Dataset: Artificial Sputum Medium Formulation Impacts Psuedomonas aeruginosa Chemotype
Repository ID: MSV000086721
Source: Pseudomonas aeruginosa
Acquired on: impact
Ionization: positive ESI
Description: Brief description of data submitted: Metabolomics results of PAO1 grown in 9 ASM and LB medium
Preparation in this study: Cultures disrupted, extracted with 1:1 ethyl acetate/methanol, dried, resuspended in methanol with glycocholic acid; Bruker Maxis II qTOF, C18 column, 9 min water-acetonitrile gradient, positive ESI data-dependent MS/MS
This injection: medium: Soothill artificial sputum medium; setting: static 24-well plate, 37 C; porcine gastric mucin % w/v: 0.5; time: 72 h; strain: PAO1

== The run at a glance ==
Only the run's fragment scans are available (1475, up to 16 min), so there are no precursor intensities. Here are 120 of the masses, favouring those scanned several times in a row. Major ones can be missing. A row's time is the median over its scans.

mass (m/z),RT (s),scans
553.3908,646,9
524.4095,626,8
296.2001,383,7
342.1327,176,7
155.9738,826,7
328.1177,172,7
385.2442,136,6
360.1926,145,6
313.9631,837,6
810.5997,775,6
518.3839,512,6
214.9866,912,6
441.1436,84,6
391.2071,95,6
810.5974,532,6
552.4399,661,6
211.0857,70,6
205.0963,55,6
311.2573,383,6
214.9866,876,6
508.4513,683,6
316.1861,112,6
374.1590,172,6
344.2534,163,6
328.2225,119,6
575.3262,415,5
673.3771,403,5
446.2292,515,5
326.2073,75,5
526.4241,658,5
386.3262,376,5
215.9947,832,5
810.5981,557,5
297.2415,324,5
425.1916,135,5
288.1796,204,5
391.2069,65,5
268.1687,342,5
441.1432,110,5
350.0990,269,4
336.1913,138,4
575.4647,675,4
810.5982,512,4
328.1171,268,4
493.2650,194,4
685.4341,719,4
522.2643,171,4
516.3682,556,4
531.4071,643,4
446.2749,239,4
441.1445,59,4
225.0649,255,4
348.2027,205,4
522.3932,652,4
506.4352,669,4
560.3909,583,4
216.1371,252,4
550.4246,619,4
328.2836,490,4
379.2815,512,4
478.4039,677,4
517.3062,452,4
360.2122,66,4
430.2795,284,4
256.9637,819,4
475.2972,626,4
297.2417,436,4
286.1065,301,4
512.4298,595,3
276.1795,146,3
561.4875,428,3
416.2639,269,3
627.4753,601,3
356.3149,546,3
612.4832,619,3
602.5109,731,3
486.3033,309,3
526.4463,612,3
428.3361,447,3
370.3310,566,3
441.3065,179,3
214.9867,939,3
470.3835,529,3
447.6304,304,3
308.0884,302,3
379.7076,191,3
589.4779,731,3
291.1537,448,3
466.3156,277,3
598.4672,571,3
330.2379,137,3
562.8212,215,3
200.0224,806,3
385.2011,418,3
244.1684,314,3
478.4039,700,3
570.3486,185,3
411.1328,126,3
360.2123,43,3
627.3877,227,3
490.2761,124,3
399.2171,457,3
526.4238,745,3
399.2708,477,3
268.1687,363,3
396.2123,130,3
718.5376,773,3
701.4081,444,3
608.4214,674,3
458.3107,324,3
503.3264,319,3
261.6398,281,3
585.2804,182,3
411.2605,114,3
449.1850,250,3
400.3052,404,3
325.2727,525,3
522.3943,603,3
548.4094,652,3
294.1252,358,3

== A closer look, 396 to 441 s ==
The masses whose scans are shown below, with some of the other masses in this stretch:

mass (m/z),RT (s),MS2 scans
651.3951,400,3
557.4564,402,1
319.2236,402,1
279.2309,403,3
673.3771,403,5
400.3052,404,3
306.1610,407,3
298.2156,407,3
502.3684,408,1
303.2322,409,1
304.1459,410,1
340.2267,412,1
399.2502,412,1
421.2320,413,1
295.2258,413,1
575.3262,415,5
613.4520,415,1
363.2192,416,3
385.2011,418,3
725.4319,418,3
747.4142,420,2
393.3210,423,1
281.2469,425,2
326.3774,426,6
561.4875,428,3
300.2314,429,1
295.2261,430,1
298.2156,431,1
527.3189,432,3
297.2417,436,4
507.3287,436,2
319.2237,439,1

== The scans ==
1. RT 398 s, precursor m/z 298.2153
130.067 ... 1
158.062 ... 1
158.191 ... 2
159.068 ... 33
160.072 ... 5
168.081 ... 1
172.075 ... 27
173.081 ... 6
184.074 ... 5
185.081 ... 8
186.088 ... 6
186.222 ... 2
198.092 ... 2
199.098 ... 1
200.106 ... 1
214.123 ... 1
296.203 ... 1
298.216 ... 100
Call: Ion C20H28NO+, likely [M+H]+ of C20H27NO; structure open. Confidence 0.80. Likely class: Quinolines and derivatives. This scan alone may not settle the call.
Possible structures for C20H27NO [M+H]+ (probability):
2-undec-3-enyl-1H-quinolin-4-one, CCCCCCCC=CCCc1cc(=O)c2ccccc2[nH]1 (18%)
3-ethyl-2-non-2-enyl-1H-quinolin-4-one, CCCCCCC=CCc1[nH]c2ccccc2c(=O)c1CC (12%)
3-ethyl-2-non-1-enyl-1H-quinolin-4-one, CCCCCCCC=Cc1[nH]c2ccccc2c(=O)c1CC (7%)
2-[(Z)-undec-4-enyl]-1H-quinolin-4-one, CCCCCCC=CCCCc1cc(=O)c2ccccc2[nH]1 (5%)
other (58%)
Peak assignments:
159.068: C10H9NO+•
172.075: C11H10NO+
298.216: precursor

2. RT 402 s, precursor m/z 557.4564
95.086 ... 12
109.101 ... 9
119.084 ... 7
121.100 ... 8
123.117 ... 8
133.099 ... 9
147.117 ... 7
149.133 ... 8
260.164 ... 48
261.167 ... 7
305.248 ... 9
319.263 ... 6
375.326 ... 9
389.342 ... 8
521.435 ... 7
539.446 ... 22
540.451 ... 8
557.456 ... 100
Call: Ion formula probably C36H61O4+. This scan alone may not settle the call. Confidence 0.51.
Peak assignments:
95.086: C7H11+
109.101: C8H13+
119.084: C9H11+
121.100: C9H13+
123.117: C9H15+
147.117: C11H15+
149.133: C11H17+
305.248: C20H33O2+
319.263: C21H35O2+
375.326: C25H43O2+
389.342: C26H45O2+
521.435: C36H57O2+
539.446: C36H59O3+
557.456: precursor

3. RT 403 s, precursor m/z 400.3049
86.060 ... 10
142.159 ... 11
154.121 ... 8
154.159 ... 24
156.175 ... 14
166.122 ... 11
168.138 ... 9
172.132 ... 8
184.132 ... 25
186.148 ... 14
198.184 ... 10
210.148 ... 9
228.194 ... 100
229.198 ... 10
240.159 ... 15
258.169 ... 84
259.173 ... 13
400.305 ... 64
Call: Ranked ion formulas (unconfirmed): C22H42NO5+ 0.77. If C22H42NO5+: fragments: 258.169 C13H24NO4+, 240.159 C13H22NO3+, 228.194 C13H26NO2+, 210.148 C12H20NO2+, 198.184 C12H24NO+, 186.148 C10H20NO2+, 184.132 C10H18NO2+, 172.132 C9H18NO2+, 168.138 C10H18NO+, 166.122 C10H16NO+, 156.175 C10H22N+, 154.159 C10H20N+, 154.121 C9H16NO+, 142.159 C9H20N+, 86.060 C4H8NO+. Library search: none.

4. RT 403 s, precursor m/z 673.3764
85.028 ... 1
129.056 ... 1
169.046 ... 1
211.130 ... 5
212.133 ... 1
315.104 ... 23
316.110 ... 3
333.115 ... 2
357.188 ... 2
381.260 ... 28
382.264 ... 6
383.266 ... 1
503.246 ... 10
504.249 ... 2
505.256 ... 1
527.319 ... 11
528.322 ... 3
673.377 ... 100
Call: [M+Na]+ of C32H58O13; a weak lead is Rha-Rha-C10-C10, CCCCCCCC(CC(=O)O)OC(=O)CC(CCCCCCC)OC1OC(C)C(O)C(O)C1OC1OC(C)C(O)C(O)C1O or something close to it. Confidence 0.67.
Peak assignments:
169.046: C6H10NaO4+
211.130: C10H20NaO3+
673.377: precursor

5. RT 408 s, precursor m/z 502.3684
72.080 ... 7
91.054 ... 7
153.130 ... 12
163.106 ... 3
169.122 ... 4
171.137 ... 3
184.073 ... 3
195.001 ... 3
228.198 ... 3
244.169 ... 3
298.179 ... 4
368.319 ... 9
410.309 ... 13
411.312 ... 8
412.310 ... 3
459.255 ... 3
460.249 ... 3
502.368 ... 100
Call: Ion formula probably C34H48NO2+. This scan alone may not settle the call.

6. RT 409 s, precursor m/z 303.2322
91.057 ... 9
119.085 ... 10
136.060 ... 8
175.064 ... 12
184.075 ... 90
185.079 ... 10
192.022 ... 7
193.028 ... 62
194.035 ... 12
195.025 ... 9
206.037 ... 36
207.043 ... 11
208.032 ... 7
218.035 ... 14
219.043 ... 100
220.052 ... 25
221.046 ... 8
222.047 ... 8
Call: Fragments with one fitting formula: 119.085 C9H11+. No formula scored well. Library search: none.

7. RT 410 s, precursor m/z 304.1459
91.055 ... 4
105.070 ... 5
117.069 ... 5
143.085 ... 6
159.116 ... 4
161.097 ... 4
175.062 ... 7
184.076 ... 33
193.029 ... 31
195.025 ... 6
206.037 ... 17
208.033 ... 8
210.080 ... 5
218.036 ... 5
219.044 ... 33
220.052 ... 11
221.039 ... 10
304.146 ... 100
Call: Ranked ion formulas (unconfirmed): C16H22N3OS+ 0.58; C17H23NO2P+ 0.26. If right, neutral C16H21N3OS, [M+H]+. If C16H22N3OS+: assigned product ions: 220.052 C10H10N3OS+, 218.036 C10H8N3OS+, 206.037 C9H8N3OS+, 184.076 C12H10NO+, 159.116 C12H15+, 143.085 C11H11+, 117.069 C9H9+, 105.070 C8H9+. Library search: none.

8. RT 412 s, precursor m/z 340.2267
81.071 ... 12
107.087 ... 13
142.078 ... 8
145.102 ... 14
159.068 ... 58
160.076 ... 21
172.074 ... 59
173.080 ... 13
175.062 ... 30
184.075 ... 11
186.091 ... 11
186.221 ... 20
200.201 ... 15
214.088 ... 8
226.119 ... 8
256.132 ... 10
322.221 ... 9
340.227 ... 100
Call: Ion formula probably C22H30NO2+. Confidence 0.85.
Peak assignments:
142.078: C11H10+•
159.068: C10H9NO+•
160.076: C10H10NO+
172.074: C11H10NO+
175.062: C10H9NO2+•
184.075: C12H10NO+
186.091: C12H12NO+
256.132: C16H18NO2+
340.227: precursor

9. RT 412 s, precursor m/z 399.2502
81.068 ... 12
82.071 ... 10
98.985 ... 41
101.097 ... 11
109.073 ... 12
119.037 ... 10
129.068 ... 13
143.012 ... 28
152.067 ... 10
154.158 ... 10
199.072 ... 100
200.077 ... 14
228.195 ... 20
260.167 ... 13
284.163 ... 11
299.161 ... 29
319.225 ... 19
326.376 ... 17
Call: [M+H]+ of C18H39O7P; best candidate, uncertain: Tri(butoxyethyl)phosphate, CCCCOCCOP(=O)(OCCOCCCC)OCCOCCCC.

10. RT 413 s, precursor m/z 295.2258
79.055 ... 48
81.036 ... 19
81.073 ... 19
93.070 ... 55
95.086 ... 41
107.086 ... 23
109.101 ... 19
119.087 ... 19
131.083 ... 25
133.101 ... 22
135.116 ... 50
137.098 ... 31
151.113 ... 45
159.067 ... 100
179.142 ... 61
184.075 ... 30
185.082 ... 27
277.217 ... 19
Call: Precursor loses H2O to 277.217. Fragments with one fitting formula: 133.101 C10H13+, 109.101 C8H13+, 95.086 C7H11+, 93.070 C7H9+, 79.055 C6H7+. No formula scored well. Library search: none.

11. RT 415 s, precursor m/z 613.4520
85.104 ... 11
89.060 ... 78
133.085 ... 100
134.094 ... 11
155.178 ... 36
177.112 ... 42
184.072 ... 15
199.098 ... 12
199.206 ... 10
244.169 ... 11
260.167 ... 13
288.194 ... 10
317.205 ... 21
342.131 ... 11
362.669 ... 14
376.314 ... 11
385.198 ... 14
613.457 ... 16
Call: Fragments with one fitting formula: 89.060 C4H9O2+. Often a marker: 89.060 (polyethylene glycol unit); isomers are possible. No formula scored well. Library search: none.

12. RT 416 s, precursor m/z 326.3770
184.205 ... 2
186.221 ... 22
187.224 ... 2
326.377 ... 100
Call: Likely Didecyl-dimethylammonium, CCCCCCCCCC[N+](C)(C)CCCCCCCCCC or a close isomer (C22H48N, [M]+). Confidence 0.81. Likely class: Organonitrogen compounds.
Peak assignments:
184.205: C12H26N+
186.221: C12H28N+
326.377: precursor

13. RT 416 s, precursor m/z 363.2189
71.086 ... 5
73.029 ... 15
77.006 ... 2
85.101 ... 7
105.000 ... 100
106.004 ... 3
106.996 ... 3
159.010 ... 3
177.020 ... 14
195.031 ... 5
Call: Fragments with one fitting formula: 85.101 C6H13+, 73.029 C3H5O2+, 71.086 C5H11+. Ranked ion formulas (unconfirmed): C18H35O5S+ 0.30. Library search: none.

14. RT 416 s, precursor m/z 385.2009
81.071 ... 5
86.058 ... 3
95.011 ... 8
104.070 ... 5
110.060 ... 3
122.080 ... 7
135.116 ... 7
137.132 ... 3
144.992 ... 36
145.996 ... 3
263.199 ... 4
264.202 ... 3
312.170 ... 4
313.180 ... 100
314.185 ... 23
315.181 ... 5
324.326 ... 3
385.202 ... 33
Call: Ion formula probably C18H34NaO5S+. This scan alone may not settle the call. Confidence 0.59.
Peak assignments:
95.011: C3H4NaO2+
135.116: C10H15+
144.992: C3H6NaO3S+
313.180: C15H30NaO3S+
385.202: precursor

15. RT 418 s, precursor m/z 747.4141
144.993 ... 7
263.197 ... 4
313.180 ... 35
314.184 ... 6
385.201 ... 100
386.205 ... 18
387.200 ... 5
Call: Ion formula probably C36H68NaO10S2+. Confidence 0.81.
Peak assignments:
144.993: C3H6NaO3S+
263.197: C15H28NaO2+

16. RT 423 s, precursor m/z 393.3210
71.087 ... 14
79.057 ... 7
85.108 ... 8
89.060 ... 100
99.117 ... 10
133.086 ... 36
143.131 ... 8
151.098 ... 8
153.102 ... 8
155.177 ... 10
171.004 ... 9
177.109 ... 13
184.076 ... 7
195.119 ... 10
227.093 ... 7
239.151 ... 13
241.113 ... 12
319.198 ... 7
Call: Ion C21H45O6+, likely [M+H]+ of C21H44O6; structure open. Confidence 0.80.
Possible structures for C21H44O6 [M+H]+ (probability):
2-[2-[2-[2-(2-undecoxyethoxy)ethoxy]ethoxy]ethoxy]ethanol, CCCCCCCCCCCOCCOCCOCCOCCOCCO (39%)
CCCCCCCC(C)CCOCCOCCOCCOCCOCCO (3%)
other (58%)
Peak assignments:
99.117: C7H15+

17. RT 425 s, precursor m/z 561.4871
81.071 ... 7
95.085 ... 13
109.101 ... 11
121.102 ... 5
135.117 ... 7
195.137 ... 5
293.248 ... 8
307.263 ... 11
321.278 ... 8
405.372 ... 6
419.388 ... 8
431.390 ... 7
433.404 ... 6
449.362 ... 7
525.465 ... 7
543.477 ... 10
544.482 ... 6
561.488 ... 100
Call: The ion is C36H65O4+. Confidence 0.99.
Peak assignments:
81.071: C6H9+
95.085: C7H11+
109.101: C8H13+
121.102: C9H13+
135.117: C10H15+
195.137: C12H19O2+
293.248: C19H33O2+
307.263: C20H35O2+
321.278: C21H37O2+
405.372: C27H49O2+
419.388: C28H51O2+
431.390: C29H51O2+
433.404: C29H53O2+
449.362: C28H49O4+
525.465: C36H61O2+
543.477: C36H63O3+
544.482: C36H64O3+•
561.488: precursor

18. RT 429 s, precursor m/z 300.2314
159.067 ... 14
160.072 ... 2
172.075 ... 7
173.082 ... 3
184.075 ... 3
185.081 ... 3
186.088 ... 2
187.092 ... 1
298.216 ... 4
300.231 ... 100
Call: [M+H]+ of C20H29NO; a weak lead is 2-Undecyl-4(1H)-quinolinone, CCCCCCCCCCCc1cc(=O)c2ccccc2[nH]1 or something close to it. Confidence 0.68.
Peak assignments:
159.067: C10H9NO+•
172.075: C11H10NO+
300.231: precursor

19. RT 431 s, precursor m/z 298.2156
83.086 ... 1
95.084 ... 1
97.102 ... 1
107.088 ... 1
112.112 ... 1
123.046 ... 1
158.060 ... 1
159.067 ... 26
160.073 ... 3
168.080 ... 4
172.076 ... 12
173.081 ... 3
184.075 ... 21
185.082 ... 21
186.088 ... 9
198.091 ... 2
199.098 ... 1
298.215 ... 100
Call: Ranked ion formulas (unconfirmed): C20H28NO+ 0.82. If right, neutral C20H27NO, [M+H]+. If C20H28NO+: fragments: 198.091 C13H12NO+, 184.075 C12H10NO+, 172.076 C11H10NO+, 168.080 C12H10N+, 112.112 C7H14N+, 97.102 C7H13+. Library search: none.

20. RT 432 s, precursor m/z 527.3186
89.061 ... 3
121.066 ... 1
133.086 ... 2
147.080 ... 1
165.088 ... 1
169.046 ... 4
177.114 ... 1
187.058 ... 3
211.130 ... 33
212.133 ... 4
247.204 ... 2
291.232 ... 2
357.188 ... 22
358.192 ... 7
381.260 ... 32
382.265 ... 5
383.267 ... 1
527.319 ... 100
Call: Likely Rha-C10-C10, CCCCCCCC(CC(=O)O)OC(=O)CC(CCCCCCC)OC1OC(C)C(O)C(O)C1O or a close isomer (C26H48O9, [M+Na]+). Confidence 0.81. Likely class: Fatty Acyls.
Peak assignments:
133.086: C6H13O3+
169.046: C6H10NaO4+
187.058: C8H11O5+
211.130: C10H20NaO3+
291.232: C19H31O2+
381.260: C20H38NaO5+
527.319: precursor

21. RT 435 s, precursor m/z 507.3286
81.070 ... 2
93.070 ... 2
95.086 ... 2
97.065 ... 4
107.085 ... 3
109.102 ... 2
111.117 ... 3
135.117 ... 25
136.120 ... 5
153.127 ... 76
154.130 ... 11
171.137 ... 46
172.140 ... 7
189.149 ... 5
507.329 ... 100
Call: Fragments with one fitting formula: 135.117 C10H15+. Ranked ion formulas (unconfirmed): C29H47O7+ 0.44. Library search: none.

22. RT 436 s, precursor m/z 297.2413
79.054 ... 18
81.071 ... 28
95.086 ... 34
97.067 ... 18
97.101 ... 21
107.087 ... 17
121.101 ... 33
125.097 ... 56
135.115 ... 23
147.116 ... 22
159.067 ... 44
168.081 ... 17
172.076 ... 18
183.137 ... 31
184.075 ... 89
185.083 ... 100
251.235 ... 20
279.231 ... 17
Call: Precursor loses H2O to 279.231, CH2O2 to 251.235. Fragments with one fitting formula: 121.101 C9H13+, 97.101 C7H13+, 95.086 C7H11+, 79.054 C6H7+. No formula scored well. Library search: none.

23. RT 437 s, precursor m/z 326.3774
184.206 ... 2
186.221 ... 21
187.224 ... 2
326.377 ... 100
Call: Likely Didecyl-dimethylammonium, CCCCCCCCCC[N+](C)(C)CCCCCCCCCC or a close isomer (C22H48N, [M]+). Confidence 0.81. Likely class: Organonitrogen compounds.
Peak assignments:
184.206: C12H26N+
186.221: C12H28N+
326.377: precursor

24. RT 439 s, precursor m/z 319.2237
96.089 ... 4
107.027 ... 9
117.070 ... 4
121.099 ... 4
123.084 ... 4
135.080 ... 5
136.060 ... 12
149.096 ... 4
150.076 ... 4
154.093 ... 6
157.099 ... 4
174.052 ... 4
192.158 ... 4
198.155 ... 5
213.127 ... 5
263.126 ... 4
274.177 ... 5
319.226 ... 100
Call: The ion is C18H32NaO3+. Another ion of the same compound would help confirm this.

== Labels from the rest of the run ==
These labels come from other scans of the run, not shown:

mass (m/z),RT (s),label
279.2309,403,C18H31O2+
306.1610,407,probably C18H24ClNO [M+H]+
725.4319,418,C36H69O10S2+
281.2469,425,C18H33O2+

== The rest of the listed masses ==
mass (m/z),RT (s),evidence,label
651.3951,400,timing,probably [M+H]+ of the molecule that gives 673.3771 (tentatively Rha-Rha-C10-C10 or an isomer)
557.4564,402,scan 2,tentatively C36H61O4+
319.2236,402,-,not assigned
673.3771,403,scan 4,"tentatively Rha-Rha-C10-C10 or an isomer, C32H58O13 [M+Na]+"
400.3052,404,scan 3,not assigned
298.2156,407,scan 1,probably C20H27NO [M+H]+
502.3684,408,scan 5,tentatively C34H48NO2+
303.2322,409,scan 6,not assigned
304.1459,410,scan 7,not assigned
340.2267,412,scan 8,tentatively C22H30NO2+
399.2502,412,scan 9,"tentatively Tri(butoxyethyl)phosphate, C18H39O7P [M+H]+, usually a lab contaminant"
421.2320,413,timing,"probably [M+Na]+ of the molecule that gives 399.2502 (tentatively Tri(butoxyethyl)phosphate), usually a lab contaminant"
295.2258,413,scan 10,not assigned
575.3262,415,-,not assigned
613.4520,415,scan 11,not assigned
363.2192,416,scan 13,not assigned
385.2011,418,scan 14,tentatively C18H34NaO5S+
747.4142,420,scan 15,tentatively C36H68NaO10S2+
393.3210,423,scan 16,probably C21H44O6 [M+H]+
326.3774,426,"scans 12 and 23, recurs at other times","likely Didecyl-dimethylammonium or an isomer, C22H48N [M]+, usually a lab contaminant (perhaps background, or a peak's tail)"
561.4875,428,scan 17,C36H65O4+
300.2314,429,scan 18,"tentatively 2-Undecyl-4(1H)-quinolinone or an isomer, C20H29NO [M+H]+"
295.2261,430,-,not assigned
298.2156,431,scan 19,not assigned
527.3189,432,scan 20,"likely Rha-C10-C10 or an isomer, C26H48O9 [M+Na]+"
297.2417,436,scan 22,not assigned
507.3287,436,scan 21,not assigned
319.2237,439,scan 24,probably C18H32NaO3+

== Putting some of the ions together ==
- At 403 s, 2 masses probably come from one molecule, tentatively Rha-Rha-C10-C10 or an isomer (C32H58O13): 673.3771 [M+Na]+ and 651.3951 [M+H]+.
- At 412 s, 2 masses probably come from one molecule, tentatively Tri(butoxyethyl)phosphate (C18H39O7P), usually a lab contaminant: 399.2502 [M+H]+ and 421.2320 [M+Na]+.